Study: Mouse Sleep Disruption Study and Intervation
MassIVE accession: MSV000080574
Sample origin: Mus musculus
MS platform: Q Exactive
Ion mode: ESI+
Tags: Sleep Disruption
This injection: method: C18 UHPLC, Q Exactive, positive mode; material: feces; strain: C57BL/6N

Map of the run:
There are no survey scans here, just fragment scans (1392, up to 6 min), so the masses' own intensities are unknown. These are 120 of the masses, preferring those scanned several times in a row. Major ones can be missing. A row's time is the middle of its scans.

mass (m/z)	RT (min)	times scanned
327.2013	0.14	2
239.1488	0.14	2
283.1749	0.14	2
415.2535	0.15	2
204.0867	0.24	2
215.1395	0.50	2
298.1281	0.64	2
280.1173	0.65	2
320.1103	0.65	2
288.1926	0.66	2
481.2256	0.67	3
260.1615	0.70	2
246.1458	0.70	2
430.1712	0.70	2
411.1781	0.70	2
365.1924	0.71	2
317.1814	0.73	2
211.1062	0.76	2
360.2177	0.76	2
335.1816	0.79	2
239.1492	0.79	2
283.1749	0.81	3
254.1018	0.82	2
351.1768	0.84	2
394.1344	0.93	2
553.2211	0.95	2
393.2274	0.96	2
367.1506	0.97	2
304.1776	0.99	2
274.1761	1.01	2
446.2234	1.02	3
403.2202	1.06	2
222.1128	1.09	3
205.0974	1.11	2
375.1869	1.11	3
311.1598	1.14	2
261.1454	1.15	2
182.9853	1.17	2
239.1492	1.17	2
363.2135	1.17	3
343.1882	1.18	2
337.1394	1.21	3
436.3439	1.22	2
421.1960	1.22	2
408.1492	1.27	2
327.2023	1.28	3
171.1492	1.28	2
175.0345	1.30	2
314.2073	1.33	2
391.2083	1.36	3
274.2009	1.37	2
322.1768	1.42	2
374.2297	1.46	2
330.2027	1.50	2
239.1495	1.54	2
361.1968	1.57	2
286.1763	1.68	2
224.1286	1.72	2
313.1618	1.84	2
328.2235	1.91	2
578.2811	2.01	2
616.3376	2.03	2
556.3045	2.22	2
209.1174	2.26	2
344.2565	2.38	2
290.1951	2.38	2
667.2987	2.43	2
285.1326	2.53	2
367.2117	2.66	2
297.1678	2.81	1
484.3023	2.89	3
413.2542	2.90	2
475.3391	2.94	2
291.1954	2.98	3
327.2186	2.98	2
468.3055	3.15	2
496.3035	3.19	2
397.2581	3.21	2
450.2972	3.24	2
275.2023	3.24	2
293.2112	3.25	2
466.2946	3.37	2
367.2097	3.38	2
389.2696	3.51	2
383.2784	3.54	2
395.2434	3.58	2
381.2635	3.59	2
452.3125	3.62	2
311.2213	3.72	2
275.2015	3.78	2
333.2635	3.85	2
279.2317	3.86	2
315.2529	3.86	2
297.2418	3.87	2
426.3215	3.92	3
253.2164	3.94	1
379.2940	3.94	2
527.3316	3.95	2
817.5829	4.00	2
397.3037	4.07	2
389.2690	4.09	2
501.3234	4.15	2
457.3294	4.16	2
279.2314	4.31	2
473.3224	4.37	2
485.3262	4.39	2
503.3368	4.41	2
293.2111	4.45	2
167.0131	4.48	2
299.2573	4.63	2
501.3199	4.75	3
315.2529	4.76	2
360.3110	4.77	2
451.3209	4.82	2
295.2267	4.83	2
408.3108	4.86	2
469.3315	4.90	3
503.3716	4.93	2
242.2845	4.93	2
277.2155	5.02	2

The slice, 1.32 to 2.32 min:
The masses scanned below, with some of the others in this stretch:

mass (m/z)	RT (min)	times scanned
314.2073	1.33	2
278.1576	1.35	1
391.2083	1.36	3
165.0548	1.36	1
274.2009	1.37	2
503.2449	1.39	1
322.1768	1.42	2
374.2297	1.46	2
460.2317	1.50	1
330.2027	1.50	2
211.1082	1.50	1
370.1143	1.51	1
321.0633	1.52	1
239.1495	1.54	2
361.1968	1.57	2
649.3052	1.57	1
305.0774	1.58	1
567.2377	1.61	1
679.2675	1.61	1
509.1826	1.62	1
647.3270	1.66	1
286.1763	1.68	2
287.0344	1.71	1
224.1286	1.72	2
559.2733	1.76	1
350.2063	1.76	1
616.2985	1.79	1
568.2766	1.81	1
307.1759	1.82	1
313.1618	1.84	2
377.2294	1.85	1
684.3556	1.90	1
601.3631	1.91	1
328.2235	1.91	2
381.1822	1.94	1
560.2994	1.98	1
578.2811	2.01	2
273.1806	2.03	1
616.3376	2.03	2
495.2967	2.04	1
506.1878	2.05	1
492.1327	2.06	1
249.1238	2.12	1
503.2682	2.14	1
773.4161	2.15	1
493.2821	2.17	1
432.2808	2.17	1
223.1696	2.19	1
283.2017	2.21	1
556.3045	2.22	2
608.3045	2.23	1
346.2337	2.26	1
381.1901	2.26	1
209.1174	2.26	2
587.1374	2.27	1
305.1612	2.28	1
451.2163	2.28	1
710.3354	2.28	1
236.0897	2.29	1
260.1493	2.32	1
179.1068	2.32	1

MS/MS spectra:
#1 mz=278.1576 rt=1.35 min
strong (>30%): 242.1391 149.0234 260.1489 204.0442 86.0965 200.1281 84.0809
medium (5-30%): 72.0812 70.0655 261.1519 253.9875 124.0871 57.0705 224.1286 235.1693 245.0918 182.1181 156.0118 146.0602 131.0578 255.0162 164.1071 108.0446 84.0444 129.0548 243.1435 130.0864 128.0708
Ion C12H24NO6+, likely [M+H]+ of C12H23NO6; structure open.

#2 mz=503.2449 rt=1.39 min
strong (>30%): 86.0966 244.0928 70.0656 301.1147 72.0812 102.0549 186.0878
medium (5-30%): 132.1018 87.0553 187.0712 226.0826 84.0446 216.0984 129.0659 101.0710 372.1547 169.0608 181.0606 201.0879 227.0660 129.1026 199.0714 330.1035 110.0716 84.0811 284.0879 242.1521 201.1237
Ion C20H35N6O9+, likely [M+H]+ of C20H34N6O9; structure open.

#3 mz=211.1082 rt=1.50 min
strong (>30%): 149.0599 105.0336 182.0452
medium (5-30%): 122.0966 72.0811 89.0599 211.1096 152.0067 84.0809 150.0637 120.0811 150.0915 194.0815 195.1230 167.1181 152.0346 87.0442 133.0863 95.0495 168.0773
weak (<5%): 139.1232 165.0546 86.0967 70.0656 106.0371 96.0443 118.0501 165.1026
Tentative composition C10H15N2O3+.

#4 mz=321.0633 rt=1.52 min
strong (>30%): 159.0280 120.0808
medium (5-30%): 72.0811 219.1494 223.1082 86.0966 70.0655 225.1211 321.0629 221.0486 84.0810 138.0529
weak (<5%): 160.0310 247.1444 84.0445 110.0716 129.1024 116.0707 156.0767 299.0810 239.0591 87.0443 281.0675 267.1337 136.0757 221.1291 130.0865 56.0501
[M+Na]+ of C11H14N4O4S; a weak lead is 5'-Methylthioinosine, CSCC1OC(n2cnc3c(=O)[nH]cnc32)C(O)C1O or something close to it.
Candidates for C11H14N4O4S [M+Na]+, with the chance of each:
- 5'-Methylthioinosine, CSCC1OC(n2cnc3c(=O)[nH]cnc32)C(O)C1O: 0.24
- CC1(n2cnc3c(=O)[nH]cnc32)OC(CO)C(O)C1S: 0.06
- none of these: 0.70

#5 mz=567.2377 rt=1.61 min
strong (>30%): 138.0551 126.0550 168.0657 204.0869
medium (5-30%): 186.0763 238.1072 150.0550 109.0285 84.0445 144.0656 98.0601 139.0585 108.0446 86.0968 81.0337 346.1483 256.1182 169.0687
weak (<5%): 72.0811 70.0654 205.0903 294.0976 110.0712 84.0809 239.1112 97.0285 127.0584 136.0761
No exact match. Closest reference: (NAG)(DAM)-None, CC(=O)NC1C(OC2C(COC(C)=O)OC(O)C(NC(C)=O)C2OC(C)C(=O)O)OC(CO)C(O)C1O ([M+H]+ 539.2083), shifted by +28.0313 (+C2H4). Likely C23H38N2O14, observed as [M+H]+. Treat the relationship as a lead only.

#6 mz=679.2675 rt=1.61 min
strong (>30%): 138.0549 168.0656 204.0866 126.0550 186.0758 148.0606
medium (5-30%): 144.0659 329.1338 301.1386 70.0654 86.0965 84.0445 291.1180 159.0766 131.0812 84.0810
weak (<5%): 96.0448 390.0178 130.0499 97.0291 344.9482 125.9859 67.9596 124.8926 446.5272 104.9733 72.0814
Neutral formula C27H42N4O16 ([M+H]+); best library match (NAG)(anNAM)-Ae, SMILES CC(=O)NC1C(OC2C3COC(O3)C(NC(C)=O)C2OC(C)C(=O)NC(C)C(=O)NC(CCC(=O)O)C(=O)O)OC(CO)C(O)C1O. (Organic acids and derivatives / Carboxylic acids and derivatives)

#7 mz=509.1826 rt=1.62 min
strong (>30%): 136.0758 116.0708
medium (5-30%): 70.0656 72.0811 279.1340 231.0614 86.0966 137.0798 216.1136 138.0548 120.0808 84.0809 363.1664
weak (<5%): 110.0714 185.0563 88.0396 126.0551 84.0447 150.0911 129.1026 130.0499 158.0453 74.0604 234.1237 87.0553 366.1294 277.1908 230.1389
Low-mass fragments fit 120.0808 C8H10N+, 116.0708 C5H10NO2+, 86.0966 C5H12N+, 72.0811 C4H10N+, 70.0656 C4H8N+. Often a marker: 70.0656 (proline immonium); isomers are possible. Formula: undetermined. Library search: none.

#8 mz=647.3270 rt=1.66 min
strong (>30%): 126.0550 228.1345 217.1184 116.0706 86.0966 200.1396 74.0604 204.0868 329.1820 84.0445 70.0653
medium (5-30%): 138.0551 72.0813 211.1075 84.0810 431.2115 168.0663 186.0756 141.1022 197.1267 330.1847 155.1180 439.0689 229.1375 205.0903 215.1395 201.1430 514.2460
Ion C27H47N6O12+, likely [M+H]+ of C27H46N6O12; structure open. Likely class: Carboxylic acids and derivatives.
Candidates for C27H46N6O12 [M+H]+, with the chance of each:
- CC(=O)NC1C(NC(=O)CC(N)C(=O)NC(CC(C)C)C(=O)NC(C(=O)N2CCCC2C(=O)O)C(C)O)OC(CO)C(O)C1O (in silico): 0.09
- CC(=O)NC1C(OC(C)C(NC(=O)C(CC(C)C)NC(=O)C(N)CC(N)=O)C(=O)N2CCCC2C(=O)O)OC(CO)C(O)C1O (in silico): 0.03
- none of these: 0.88

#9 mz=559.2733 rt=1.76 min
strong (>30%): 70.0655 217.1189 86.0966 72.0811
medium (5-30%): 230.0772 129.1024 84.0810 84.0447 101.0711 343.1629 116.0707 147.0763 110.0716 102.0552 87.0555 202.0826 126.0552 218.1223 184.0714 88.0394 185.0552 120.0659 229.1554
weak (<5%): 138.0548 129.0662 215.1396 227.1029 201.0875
Ion C23H39N6O10+, likely [M+H]+ of C23H38N6O10; structure open. Likely class: Polypeptides.

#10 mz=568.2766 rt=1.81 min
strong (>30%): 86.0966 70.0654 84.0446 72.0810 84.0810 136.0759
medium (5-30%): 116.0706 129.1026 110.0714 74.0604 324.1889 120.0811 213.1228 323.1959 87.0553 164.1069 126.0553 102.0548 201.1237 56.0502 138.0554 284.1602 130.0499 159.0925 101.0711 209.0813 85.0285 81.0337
Low-mass fragments fit 86.0966 C5H12N+, 84.0810 C5H10N+, 84.0446 C4H6NO+, 72.0810 C4H10N+, 70.0654 C4H8N+. Often a marker: 86.0966 (leucine or isoleucine immonium), 84.0810 (lysine or pipecolate immonium), 84.0446 (glutamate or glutamine fragment); isomers are possible. Formula: undetermined. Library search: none.

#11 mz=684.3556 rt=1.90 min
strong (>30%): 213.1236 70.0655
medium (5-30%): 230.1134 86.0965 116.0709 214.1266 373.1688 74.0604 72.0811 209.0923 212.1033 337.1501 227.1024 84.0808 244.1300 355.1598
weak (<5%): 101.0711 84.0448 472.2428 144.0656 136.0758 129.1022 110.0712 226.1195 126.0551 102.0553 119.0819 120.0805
Ion C30H50N7O11+, likely [M+H]+ of C30H49N7O11; structure open.
Candidates for C30H49N7O11 [M+H]+, with the chance of each:
- CC(=O)NC(C(=O)NC(C(=O)NC(CCC(N)=O)C(=O)NC(C(=O)N1CCCC1C(=O)N1CCCC1C(=O)O)C(C)C)C(C)O)C(C)O (in silico): 0.20
- none of these: 0.80

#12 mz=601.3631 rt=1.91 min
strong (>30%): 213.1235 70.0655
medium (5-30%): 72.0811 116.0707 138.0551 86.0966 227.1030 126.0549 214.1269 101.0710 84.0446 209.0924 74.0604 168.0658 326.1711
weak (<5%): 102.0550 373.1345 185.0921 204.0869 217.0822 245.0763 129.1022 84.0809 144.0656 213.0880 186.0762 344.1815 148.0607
Low-mass fragments fit 116.0707 C5H10NO2+, 101.0710 C4H9N2O+, 86.0966 C5H12N+, 72.0811 C4H10N+, 70.0655 C4H8N+. Often a marker: 70.0655 (proline immonium); isomers are possible. Formula: undetermined. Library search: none.

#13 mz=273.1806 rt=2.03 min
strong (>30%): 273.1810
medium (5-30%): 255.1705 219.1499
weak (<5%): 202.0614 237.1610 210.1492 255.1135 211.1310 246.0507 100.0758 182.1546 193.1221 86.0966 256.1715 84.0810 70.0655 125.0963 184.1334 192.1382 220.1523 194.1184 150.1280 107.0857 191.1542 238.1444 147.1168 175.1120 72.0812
Losses from the precursor: H2O to 255.1705, 3 H2O to 219.1499. Ion C13H25N2O4+, likely [M+H]+ of C13H24N2O4; structure open.

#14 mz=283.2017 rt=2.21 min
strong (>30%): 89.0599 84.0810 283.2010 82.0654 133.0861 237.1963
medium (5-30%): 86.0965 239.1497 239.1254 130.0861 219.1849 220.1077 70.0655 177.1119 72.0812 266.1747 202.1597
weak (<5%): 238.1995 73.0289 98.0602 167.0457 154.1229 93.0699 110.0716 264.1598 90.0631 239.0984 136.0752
Losses from the precursor: CH2O2 to 237.1963, CH2O2 + H2O to 219.1849. Ion formula C15H27N2O3+; adduct and structure open. Likely class: Carboxylic acids and derivatives. This scan alone may not settle the call.

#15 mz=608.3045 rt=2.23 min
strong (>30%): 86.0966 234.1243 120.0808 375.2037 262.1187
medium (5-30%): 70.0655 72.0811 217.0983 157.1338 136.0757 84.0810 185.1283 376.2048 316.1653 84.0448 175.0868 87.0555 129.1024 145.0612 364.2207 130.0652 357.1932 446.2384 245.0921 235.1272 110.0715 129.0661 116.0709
Ion C27H42N7O9+, likely [M+H]+ of C27H41N7O9; structure open. Likely class: Polypeptides.

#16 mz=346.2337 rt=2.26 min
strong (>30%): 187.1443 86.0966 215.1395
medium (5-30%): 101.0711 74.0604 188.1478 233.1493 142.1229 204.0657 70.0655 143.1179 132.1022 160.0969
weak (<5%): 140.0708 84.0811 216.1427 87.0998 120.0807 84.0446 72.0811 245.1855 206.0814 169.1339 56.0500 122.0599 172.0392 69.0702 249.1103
Ion C16H32N3O5+, likely [M+H]+ of C16H31N3O5; structure open. Likely class: Polypeptides.
Candidates for C16H31N3O5 [M+H]+, with the chance of each:
- Thr-Ile-Ile, CCC(C)C(NC(=O)C(NC(=O)C(N)C(C)O)C(C)CC)C(=O)O: 0.13
- Thr-Ile-Leu, CCC(C)C(NC(=O)C(N)C(C)O)C(=O)NC(CC(C)C)C(=O)O: 0.07
- Thr-Leu-Ile, CCC(C)C(NC(=O)C(CC(C)C)NC(=O)C(N)C(C)O)C(=O)O: 0.05
- none of these: 0.75

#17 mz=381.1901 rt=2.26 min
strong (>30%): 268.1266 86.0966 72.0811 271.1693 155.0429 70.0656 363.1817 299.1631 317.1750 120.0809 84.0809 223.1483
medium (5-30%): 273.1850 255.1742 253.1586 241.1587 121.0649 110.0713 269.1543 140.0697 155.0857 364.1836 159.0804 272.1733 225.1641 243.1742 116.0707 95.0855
Losses from the precursor: CH2O2 + H2O to 317.1750. Low-mass fragments fit 120.0809 C8H10N+, 86.0966 C5H12N+, 84.0809 C5H10N+, 72.0811 C4H10N+, 70.0656 C4H8N+. Often a marker: 120.0809 (phenylalanine immonium), 86.0966 (leucine or isoleucine immonium), 84.0809 (lysine or pipecolate immonium); isomers are possible. Formula: undetermined. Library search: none.

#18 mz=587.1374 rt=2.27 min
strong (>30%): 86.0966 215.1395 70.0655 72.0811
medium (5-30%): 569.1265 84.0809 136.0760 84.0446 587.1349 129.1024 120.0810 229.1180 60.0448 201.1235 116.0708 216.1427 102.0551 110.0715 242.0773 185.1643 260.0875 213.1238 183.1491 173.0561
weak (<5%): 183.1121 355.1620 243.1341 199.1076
Losses from the precursor: H2O to 569.1265. Low-mass fragments fit 86.0966 C5H12N+, 84.0809 C5H10N+, 84.0446 C4H6NO+, 72.0811 C4H10N+, 70.0655 C4H8N+. Often a marker: 86.0966 (leucine or isoleucine immonium), 70.0655 (proline immonium); isomers are possible. Formula: undetermined. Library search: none.

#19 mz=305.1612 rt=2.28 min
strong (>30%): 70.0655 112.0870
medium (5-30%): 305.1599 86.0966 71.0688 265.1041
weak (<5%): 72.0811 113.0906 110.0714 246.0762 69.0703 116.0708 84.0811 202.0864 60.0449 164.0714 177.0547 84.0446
Tentative composition C15H21N4O3+.
Candidates for C15H20N4O3 [M+H]+, with the chance of each:
- COc1cc(C=CC(=O)NC2CCCN2C(=N)N)ccc1O (in silico): 0.13
- none of these: 0.87

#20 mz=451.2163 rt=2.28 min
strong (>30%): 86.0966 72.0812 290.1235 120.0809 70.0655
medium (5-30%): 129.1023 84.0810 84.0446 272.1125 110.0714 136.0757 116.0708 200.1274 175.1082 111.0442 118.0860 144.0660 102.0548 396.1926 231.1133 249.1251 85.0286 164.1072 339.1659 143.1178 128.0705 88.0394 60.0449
Ion C21H31N4O7+, likely [M+H]+ of C21H30N4O7; structure open. This scan alone may not settle the call.

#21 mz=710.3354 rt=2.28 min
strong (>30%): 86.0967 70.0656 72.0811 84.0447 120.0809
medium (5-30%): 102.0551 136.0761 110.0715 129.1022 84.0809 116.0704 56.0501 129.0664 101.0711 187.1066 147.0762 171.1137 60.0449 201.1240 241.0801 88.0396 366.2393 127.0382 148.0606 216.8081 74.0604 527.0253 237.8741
Low-mass fragments fit 120.0809 C8H10N+, 86.0967 C5H12N+, 84.0447 C4H6NO+, 72.0811 C4H10N+, 70.0656 C4H8N+. Often a marker: 120.0809 (phenylalanine immonium), 86.0967 (leucine or isoleucine immonium), 84.0447 (glutamate or glutamine fragment); isomers are possible. Candidate ion formulas, none certain: C30H52N3O16+, score 0.14. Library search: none.

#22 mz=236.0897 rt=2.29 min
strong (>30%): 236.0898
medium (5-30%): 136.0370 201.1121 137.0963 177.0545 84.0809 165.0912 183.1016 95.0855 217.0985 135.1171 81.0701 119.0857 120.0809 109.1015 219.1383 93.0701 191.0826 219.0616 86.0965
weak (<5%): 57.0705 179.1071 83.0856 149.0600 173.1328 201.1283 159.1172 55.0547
Tentative composition C10H15NNaO4+.

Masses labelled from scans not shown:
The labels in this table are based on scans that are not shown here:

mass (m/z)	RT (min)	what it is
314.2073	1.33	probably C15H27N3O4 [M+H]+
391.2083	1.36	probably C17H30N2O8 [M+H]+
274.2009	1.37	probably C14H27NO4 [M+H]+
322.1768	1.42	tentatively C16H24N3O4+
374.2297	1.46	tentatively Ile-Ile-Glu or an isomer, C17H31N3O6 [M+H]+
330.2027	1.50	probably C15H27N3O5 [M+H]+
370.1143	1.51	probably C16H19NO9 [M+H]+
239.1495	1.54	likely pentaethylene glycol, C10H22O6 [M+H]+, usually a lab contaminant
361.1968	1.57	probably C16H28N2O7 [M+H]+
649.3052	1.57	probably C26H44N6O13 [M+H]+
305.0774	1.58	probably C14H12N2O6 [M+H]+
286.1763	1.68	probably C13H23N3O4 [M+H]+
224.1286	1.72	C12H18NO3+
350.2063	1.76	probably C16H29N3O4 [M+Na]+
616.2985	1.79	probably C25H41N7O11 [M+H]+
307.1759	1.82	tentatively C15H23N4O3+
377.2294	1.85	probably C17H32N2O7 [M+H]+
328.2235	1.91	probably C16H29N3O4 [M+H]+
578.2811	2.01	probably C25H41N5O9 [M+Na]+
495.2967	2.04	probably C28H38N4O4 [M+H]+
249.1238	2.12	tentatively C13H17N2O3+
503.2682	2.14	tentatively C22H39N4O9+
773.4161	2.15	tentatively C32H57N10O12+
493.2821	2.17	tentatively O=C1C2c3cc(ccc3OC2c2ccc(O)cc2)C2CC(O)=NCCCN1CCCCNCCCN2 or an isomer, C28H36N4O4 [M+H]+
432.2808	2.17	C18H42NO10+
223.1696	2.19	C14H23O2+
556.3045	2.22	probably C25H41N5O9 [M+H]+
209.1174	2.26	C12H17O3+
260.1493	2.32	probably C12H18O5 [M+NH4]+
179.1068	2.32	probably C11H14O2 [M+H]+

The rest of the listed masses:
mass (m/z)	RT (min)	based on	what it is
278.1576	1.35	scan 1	probably C12H23NO6 [M+H]+
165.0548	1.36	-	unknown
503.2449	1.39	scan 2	probably C20H34N6O9 [M+H]+
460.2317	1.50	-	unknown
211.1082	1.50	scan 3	tentatively C10H15N2O3+
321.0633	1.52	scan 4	tentatively 5'-Methylthioinosine or an isomer, C11H14N4O4S [M+Na]+
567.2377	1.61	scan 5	probably C23H38N2O14 [M+H]+
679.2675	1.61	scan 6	putatively (NAG)(anNAM)-Ae, C27H42N4O16 [M+H]+
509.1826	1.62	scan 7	unknown
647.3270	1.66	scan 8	probably C27H46N6O12 [M+H]+
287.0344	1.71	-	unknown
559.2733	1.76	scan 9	probably C23H38N6O10 [M+H]+
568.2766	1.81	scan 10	unknown
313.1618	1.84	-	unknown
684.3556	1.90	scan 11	probably C30H49N7O11 [M+H]+
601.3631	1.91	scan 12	unknown
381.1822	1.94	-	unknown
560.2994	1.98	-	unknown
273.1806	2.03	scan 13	probably C13H24N2O4 [M+H]+
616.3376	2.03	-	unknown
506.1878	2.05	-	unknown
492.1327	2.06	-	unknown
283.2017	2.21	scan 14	probably C15H27N2O3+
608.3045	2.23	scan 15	probably C27H41N7O9 [M+H]+
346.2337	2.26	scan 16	probably C16H31N3O5 [M+H]+
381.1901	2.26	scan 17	unknown
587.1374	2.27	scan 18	unknown
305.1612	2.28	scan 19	tentatively C15H21N4O3+
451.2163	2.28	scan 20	probably C21H30N4O7 [M+H]+
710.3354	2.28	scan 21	unknown
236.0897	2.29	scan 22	tentatively C10H15NNaO4+